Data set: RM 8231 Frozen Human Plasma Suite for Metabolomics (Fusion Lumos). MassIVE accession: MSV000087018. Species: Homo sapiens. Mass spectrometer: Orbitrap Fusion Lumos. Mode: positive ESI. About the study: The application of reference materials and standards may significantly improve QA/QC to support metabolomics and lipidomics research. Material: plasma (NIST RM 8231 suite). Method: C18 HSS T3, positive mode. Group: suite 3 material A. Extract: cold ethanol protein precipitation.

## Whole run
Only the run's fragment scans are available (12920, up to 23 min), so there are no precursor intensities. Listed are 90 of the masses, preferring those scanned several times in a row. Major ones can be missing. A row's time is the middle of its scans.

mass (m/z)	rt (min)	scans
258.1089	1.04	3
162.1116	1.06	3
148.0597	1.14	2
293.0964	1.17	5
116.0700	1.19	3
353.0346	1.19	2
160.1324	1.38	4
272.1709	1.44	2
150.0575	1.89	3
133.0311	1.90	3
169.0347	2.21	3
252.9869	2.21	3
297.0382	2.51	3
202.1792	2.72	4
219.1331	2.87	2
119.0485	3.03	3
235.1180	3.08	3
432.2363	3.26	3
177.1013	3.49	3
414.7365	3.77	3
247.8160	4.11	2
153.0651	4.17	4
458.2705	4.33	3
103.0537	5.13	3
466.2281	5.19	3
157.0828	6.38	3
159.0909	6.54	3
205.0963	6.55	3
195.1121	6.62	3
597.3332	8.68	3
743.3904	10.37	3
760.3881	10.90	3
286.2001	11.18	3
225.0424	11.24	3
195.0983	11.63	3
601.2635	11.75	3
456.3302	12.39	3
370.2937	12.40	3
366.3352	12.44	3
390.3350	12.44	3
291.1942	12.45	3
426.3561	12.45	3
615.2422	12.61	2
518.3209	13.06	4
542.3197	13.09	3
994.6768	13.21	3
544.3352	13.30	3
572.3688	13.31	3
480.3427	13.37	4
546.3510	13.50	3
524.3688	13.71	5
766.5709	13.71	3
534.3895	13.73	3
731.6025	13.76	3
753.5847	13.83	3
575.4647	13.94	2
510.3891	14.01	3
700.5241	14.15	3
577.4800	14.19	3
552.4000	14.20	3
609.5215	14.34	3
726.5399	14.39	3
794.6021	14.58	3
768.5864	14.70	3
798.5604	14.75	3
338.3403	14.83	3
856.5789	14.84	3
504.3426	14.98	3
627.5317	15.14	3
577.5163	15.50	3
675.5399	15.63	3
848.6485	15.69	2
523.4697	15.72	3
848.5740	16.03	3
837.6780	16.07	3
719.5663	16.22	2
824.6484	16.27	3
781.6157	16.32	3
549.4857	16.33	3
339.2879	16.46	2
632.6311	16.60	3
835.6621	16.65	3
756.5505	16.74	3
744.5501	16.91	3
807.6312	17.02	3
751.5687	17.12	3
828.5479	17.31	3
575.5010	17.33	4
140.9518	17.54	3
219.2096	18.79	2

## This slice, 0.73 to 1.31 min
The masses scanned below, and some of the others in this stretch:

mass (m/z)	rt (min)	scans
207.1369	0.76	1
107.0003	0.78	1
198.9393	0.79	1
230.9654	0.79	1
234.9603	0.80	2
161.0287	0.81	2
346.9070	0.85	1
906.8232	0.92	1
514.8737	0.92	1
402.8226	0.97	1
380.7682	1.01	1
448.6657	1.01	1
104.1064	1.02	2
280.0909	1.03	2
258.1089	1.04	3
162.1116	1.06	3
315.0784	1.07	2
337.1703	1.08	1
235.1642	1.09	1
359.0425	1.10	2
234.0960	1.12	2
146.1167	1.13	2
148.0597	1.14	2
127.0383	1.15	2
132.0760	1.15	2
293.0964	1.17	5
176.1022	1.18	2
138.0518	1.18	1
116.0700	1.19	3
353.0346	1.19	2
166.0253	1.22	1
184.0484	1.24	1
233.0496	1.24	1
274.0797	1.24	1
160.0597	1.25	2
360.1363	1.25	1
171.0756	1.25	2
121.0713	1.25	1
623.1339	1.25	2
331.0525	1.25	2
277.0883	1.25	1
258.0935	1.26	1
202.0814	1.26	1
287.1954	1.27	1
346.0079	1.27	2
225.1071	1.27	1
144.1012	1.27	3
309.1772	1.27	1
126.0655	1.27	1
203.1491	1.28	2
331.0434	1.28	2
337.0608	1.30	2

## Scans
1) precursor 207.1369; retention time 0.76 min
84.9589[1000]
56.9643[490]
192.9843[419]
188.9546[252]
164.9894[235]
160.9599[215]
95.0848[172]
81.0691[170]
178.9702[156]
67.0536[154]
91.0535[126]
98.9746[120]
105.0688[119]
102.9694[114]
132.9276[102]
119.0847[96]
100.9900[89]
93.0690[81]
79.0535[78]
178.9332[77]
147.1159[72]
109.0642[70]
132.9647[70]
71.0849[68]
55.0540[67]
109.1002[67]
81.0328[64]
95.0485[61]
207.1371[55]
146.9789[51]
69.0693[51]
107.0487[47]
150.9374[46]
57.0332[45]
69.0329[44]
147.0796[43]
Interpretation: Peaks explained: 95.0848 C7H11+, 91.0535 C7H7+, 81.0691 C6H9+, 67.0536 C5H7+. Ion formula probably C13H19O2+. Much of the strong signal is not assigned to this ion.

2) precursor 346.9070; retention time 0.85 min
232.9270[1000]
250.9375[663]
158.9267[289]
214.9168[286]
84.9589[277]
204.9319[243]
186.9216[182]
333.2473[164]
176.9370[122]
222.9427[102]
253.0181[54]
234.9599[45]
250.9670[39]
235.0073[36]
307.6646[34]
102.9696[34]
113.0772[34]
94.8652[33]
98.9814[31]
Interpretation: Likely inorganic or metal-containing ion. Estimated probability 0.80.

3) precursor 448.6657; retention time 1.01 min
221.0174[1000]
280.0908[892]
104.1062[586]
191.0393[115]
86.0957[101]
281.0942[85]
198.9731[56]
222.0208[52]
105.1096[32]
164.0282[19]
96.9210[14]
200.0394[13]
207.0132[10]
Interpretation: By mass alone: 104.1062 C5H14NO+, 86.0957 C5H12N+. Possible markers: 104.1062 (choline).

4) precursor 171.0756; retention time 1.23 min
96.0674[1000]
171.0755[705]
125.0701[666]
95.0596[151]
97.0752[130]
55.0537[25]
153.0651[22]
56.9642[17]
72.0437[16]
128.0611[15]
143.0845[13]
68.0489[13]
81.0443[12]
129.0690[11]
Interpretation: Mass differences fit CH2O2 to 125.0701, C2H2O3 to 97.0752. Assigned product ions: 125.0701 C6H9N2O+, 97.0752 C5H9N2+, 95.0596 C5H7N2+. [M+H]+ of C7H10N2O3; best candidate, uncertain: 1-methyl-5-imidazolelactic acid, Cn1cncc1CC(O)C(=O)O. Estimated probability 0.64. Likely class: Azoles.
Structure candidates for C7H10N2O3 [M+H]+, most likely first: 1-methyl-5-imidazolelactic acid, Cn1cncc1CC(O)C(=O)O (64%); 2-hydroxy-3-(1-methylimidazol-4-yl)propanoic acid, Cn1cnc(CC(O)C(=O)O)c1 (7%); not listed (29%)

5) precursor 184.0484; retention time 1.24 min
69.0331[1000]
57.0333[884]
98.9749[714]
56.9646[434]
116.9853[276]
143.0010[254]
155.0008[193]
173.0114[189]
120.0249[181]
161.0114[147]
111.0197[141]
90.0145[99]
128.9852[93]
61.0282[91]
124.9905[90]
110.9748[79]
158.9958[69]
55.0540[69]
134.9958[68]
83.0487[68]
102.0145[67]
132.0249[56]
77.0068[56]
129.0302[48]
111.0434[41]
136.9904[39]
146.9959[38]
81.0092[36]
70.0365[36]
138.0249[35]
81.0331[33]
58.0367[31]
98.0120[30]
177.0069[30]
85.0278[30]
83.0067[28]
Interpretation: By mass alone: 61.0282 C2H5O2+.

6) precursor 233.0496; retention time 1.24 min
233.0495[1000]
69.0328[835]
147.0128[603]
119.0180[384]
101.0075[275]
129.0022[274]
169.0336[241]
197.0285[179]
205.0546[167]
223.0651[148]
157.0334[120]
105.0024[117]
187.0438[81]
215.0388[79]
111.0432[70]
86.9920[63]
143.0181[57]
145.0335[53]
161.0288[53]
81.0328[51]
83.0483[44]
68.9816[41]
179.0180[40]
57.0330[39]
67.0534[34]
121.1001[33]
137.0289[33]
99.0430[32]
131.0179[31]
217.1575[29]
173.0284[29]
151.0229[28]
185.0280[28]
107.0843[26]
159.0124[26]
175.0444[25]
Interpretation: Mass differences fit CO to 205.0546, 2 H2O to 197.0285, CH2O2 + H2O to 169.0336, C5H8O4 to 101.0075.

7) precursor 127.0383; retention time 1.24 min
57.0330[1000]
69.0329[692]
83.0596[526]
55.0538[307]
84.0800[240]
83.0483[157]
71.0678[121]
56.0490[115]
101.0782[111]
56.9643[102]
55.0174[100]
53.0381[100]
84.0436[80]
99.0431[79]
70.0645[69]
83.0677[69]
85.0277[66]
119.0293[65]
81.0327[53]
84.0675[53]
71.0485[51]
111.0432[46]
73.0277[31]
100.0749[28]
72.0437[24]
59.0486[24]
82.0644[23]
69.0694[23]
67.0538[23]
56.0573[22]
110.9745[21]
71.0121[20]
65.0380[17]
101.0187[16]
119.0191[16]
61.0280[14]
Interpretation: Mass differences fit CO2 to 83.0483. By mass alone: 83.0483 C5H7O+, 69.0329 C4H5O+, 57.0330 C3H5O+, 55.0538 C4H7+, 55.0174 C3H3O+.

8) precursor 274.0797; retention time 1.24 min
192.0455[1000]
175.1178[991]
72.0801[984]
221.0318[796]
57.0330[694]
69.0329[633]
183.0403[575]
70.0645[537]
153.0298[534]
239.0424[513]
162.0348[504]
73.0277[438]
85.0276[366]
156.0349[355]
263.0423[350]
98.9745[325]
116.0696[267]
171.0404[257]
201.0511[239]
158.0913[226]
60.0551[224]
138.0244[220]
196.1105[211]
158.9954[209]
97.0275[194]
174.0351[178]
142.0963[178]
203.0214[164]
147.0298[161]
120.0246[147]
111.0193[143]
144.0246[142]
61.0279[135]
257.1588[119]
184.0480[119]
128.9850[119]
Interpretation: Mass differences fit H2O + NH3 to 239.0424. By mass alone: 73.0277 C3H5O2+, 72.0801 C4H10N+, 70.0645 C4H8N+, 69.0329 C4H5O+, 57.0330 C3H5O+. Possible markers: 70.0645 (proline immonium).

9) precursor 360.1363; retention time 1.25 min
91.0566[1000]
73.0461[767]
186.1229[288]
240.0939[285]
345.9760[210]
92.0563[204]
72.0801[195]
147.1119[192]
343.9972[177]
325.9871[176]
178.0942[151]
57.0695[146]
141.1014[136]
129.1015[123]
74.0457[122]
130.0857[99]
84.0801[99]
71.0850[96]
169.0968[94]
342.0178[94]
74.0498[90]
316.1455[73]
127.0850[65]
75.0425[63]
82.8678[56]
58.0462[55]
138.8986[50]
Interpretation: Composition C12H23N3NaO8+; not identified further. This ion alone may not settle the call.

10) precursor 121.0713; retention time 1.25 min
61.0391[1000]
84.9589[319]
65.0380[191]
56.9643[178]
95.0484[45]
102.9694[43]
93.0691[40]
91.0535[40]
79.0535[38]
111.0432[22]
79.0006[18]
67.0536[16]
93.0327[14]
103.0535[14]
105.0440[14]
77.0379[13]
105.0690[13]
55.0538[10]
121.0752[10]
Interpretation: Composition C2H9N4O2+; not identified further. This scan alone may not settle the call. Estimated probability 0.94.

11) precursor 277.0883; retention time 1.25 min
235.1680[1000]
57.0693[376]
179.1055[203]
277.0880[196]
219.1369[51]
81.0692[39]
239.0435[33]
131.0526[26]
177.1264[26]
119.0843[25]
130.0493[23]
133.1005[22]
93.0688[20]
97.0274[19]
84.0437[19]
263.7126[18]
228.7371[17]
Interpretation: Likely formula C9H18O8 ([M+Na]+, ion C9H18NaO8+). Much of the strong signal is not assigned to this ion.

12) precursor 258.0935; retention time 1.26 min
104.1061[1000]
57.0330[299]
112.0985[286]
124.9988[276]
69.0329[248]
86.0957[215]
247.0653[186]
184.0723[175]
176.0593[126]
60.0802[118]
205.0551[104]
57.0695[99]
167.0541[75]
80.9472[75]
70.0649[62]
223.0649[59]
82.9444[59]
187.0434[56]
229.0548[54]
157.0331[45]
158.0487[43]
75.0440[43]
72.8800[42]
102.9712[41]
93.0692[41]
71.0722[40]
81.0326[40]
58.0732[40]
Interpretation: Tentative formulas, best first: C15H16NOS+ 0.55. Top candidate: [M+H]+ of C15H15NOS. Under C15H16NOS+: peaks explained: 93.0692 C7H9+, 70.0649 C4H8N+, 69.0329 C4H5O+, 60.0802 C3H10N+, 57.0695 C4H9+, 57.0330 C3H5O+.

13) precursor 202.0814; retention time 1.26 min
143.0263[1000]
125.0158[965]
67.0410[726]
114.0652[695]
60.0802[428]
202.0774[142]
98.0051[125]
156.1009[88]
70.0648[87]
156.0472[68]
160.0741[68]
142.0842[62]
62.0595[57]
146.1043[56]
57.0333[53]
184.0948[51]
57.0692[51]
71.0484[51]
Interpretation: By mass alone: 114.0652 C4H8N3O+, 70.0648 C4H8N+, 62.0595 C2H8NO+, 60.0802 C3H10N+, 57.0333 C3H5O+.

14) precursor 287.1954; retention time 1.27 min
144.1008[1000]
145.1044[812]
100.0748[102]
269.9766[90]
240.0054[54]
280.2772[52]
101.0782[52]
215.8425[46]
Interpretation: Assigned ions: 144.1008 C7H14NO2+, 100.0748 C5H10NO+. Ion formula probably C14H27N2O4+. Estimated probability 0.71.

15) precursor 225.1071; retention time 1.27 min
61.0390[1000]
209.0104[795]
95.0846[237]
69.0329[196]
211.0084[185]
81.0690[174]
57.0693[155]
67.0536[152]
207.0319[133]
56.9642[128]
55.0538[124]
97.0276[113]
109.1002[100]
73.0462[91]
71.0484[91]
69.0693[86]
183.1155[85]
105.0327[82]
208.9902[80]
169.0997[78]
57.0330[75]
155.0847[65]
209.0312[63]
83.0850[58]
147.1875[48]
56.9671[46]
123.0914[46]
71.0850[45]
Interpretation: By mass alone: 95.0846 C7H11+, 81.0690 C6H9+, 69.0329 C4H5O+, 67.0536 C5H7+, 57.0693 C4H9+.

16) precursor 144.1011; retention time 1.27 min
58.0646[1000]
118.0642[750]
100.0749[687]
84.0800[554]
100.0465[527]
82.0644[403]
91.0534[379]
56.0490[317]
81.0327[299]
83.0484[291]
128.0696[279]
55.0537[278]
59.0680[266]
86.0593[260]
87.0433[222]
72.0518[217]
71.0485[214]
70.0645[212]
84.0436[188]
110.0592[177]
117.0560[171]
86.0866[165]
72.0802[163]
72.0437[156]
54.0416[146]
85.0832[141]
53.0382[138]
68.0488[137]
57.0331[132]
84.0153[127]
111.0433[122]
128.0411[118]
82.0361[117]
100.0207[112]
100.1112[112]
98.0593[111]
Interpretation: Mass differences fit CO2 to 100.1112, C2H6O to 98.0593, C2H4O2 to 84.0800, C3H9NO2 to 53.0382. Composition C7H14NO2+; not identified further. This scan alone may not settle the call. Estimated probability 0.92.

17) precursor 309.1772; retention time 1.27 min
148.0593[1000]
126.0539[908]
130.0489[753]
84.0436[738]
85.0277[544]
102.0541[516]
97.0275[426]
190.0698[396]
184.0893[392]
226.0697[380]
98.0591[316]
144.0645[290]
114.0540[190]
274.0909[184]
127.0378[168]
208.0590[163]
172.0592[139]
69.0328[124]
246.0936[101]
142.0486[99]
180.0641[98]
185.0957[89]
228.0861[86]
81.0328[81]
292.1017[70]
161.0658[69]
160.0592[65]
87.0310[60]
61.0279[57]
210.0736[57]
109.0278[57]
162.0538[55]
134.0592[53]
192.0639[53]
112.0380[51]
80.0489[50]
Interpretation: Ion formula probably C14H26N2NaO4+. This ion alone may not settle the call. Estimated probability 0.69.

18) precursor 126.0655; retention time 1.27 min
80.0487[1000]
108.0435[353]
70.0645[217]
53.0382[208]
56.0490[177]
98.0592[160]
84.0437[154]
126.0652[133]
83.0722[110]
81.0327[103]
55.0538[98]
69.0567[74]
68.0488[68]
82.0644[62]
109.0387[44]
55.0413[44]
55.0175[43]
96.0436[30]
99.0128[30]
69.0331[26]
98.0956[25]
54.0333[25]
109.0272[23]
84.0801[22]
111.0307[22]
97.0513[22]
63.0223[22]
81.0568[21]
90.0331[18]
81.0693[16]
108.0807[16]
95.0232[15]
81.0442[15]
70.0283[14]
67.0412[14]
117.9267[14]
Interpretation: Peaks explained: 70.0645 C4H8N+, 56.0490 C3H6N+, 53.0382 C4H5+. Likely formula C5H7N3O ([M+H]+, ion C5H8N3O+).

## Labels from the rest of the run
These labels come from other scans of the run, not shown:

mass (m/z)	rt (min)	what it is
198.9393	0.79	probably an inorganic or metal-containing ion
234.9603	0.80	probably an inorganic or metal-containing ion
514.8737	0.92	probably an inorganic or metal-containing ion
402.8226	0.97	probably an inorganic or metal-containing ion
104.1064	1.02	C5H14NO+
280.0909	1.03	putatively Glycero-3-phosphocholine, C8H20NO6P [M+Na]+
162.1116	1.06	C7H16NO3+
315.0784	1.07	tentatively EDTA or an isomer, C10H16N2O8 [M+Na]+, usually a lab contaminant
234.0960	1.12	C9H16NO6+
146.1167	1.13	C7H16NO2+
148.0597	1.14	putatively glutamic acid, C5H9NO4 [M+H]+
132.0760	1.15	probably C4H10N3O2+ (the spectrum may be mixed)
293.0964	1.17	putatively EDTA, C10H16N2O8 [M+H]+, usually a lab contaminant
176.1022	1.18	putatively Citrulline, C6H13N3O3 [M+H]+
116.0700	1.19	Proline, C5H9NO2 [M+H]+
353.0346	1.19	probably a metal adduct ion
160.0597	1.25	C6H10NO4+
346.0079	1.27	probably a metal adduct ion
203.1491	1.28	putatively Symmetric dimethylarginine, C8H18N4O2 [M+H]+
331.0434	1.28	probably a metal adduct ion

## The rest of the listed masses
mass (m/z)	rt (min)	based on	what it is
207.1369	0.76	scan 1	tentatively C13H19O2+ (the spectrum may be mixed)
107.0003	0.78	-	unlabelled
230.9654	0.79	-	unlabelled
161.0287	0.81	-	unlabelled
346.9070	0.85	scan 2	probably an inorganic or metal-containing ion
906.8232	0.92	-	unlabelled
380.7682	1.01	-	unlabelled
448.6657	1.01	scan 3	unlabelled
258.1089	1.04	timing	probably [M+H]+ of the molecule that gives 280.0909 (putatively Glycero-3-phosphocholine)
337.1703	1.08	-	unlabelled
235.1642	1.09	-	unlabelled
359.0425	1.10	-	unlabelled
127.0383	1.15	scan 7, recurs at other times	unlabelled (perhaps background, or a peak's tail)
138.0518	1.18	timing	probably [M+Na]+ of the molecule that gives 116.0700 (Proline)
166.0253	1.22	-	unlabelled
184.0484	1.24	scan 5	unlabelled
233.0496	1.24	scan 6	unlabelled
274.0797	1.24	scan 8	unlabelled
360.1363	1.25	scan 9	probably C12H23N3NaO8+
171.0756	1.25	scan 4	tentatively 1-methyl-5-imidazolelactic acid, C7H10N2O3 [M+H]+
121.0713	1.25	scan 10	probably C2H9N4O2+
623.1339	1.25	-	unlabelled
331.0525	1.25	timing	probably [M+K]+ of the molecule that gives 293.0964 (putatively EDTA), usually a lab contaminant
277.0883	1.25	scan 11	probably C9H18O8 [M+Na]+ (the spectrum may be mixed)
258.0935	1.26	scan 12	unlabelled
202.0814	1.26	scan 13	unlabelled
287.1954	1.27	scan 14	tentatively C14H27N2O4+
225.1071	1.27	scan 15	unlabelled
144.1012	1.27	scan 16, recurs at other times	probably C7H14NO2+ (perhaps background, or a peak's tail)
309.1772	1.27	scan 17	tentatively C14H26N2NaO4+
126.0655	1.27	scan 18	probably C5H7N3O [M+H]+
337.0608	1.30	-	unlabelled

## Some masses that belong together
- At 1.03 min, 2 masses probably come from one molecule, putatively Glycero-3-phosphocholine (C8H20NO6P): 280.0909 [M+Na]+ and 258.1089 [M+H]+.
- At 1.17 min, 2 masses probably come from one molecule, putatively EDTA (C10H16N2O8), usually a lab contaminant: 293.0964 [M+H]+ and 331.0525 [M+K]+.
- At 1.19 min, 2 masses probably come from one molecule, Proline (C5H9NO2): 116.0700 [M+H]+ and 138.0518 [M+Na]+.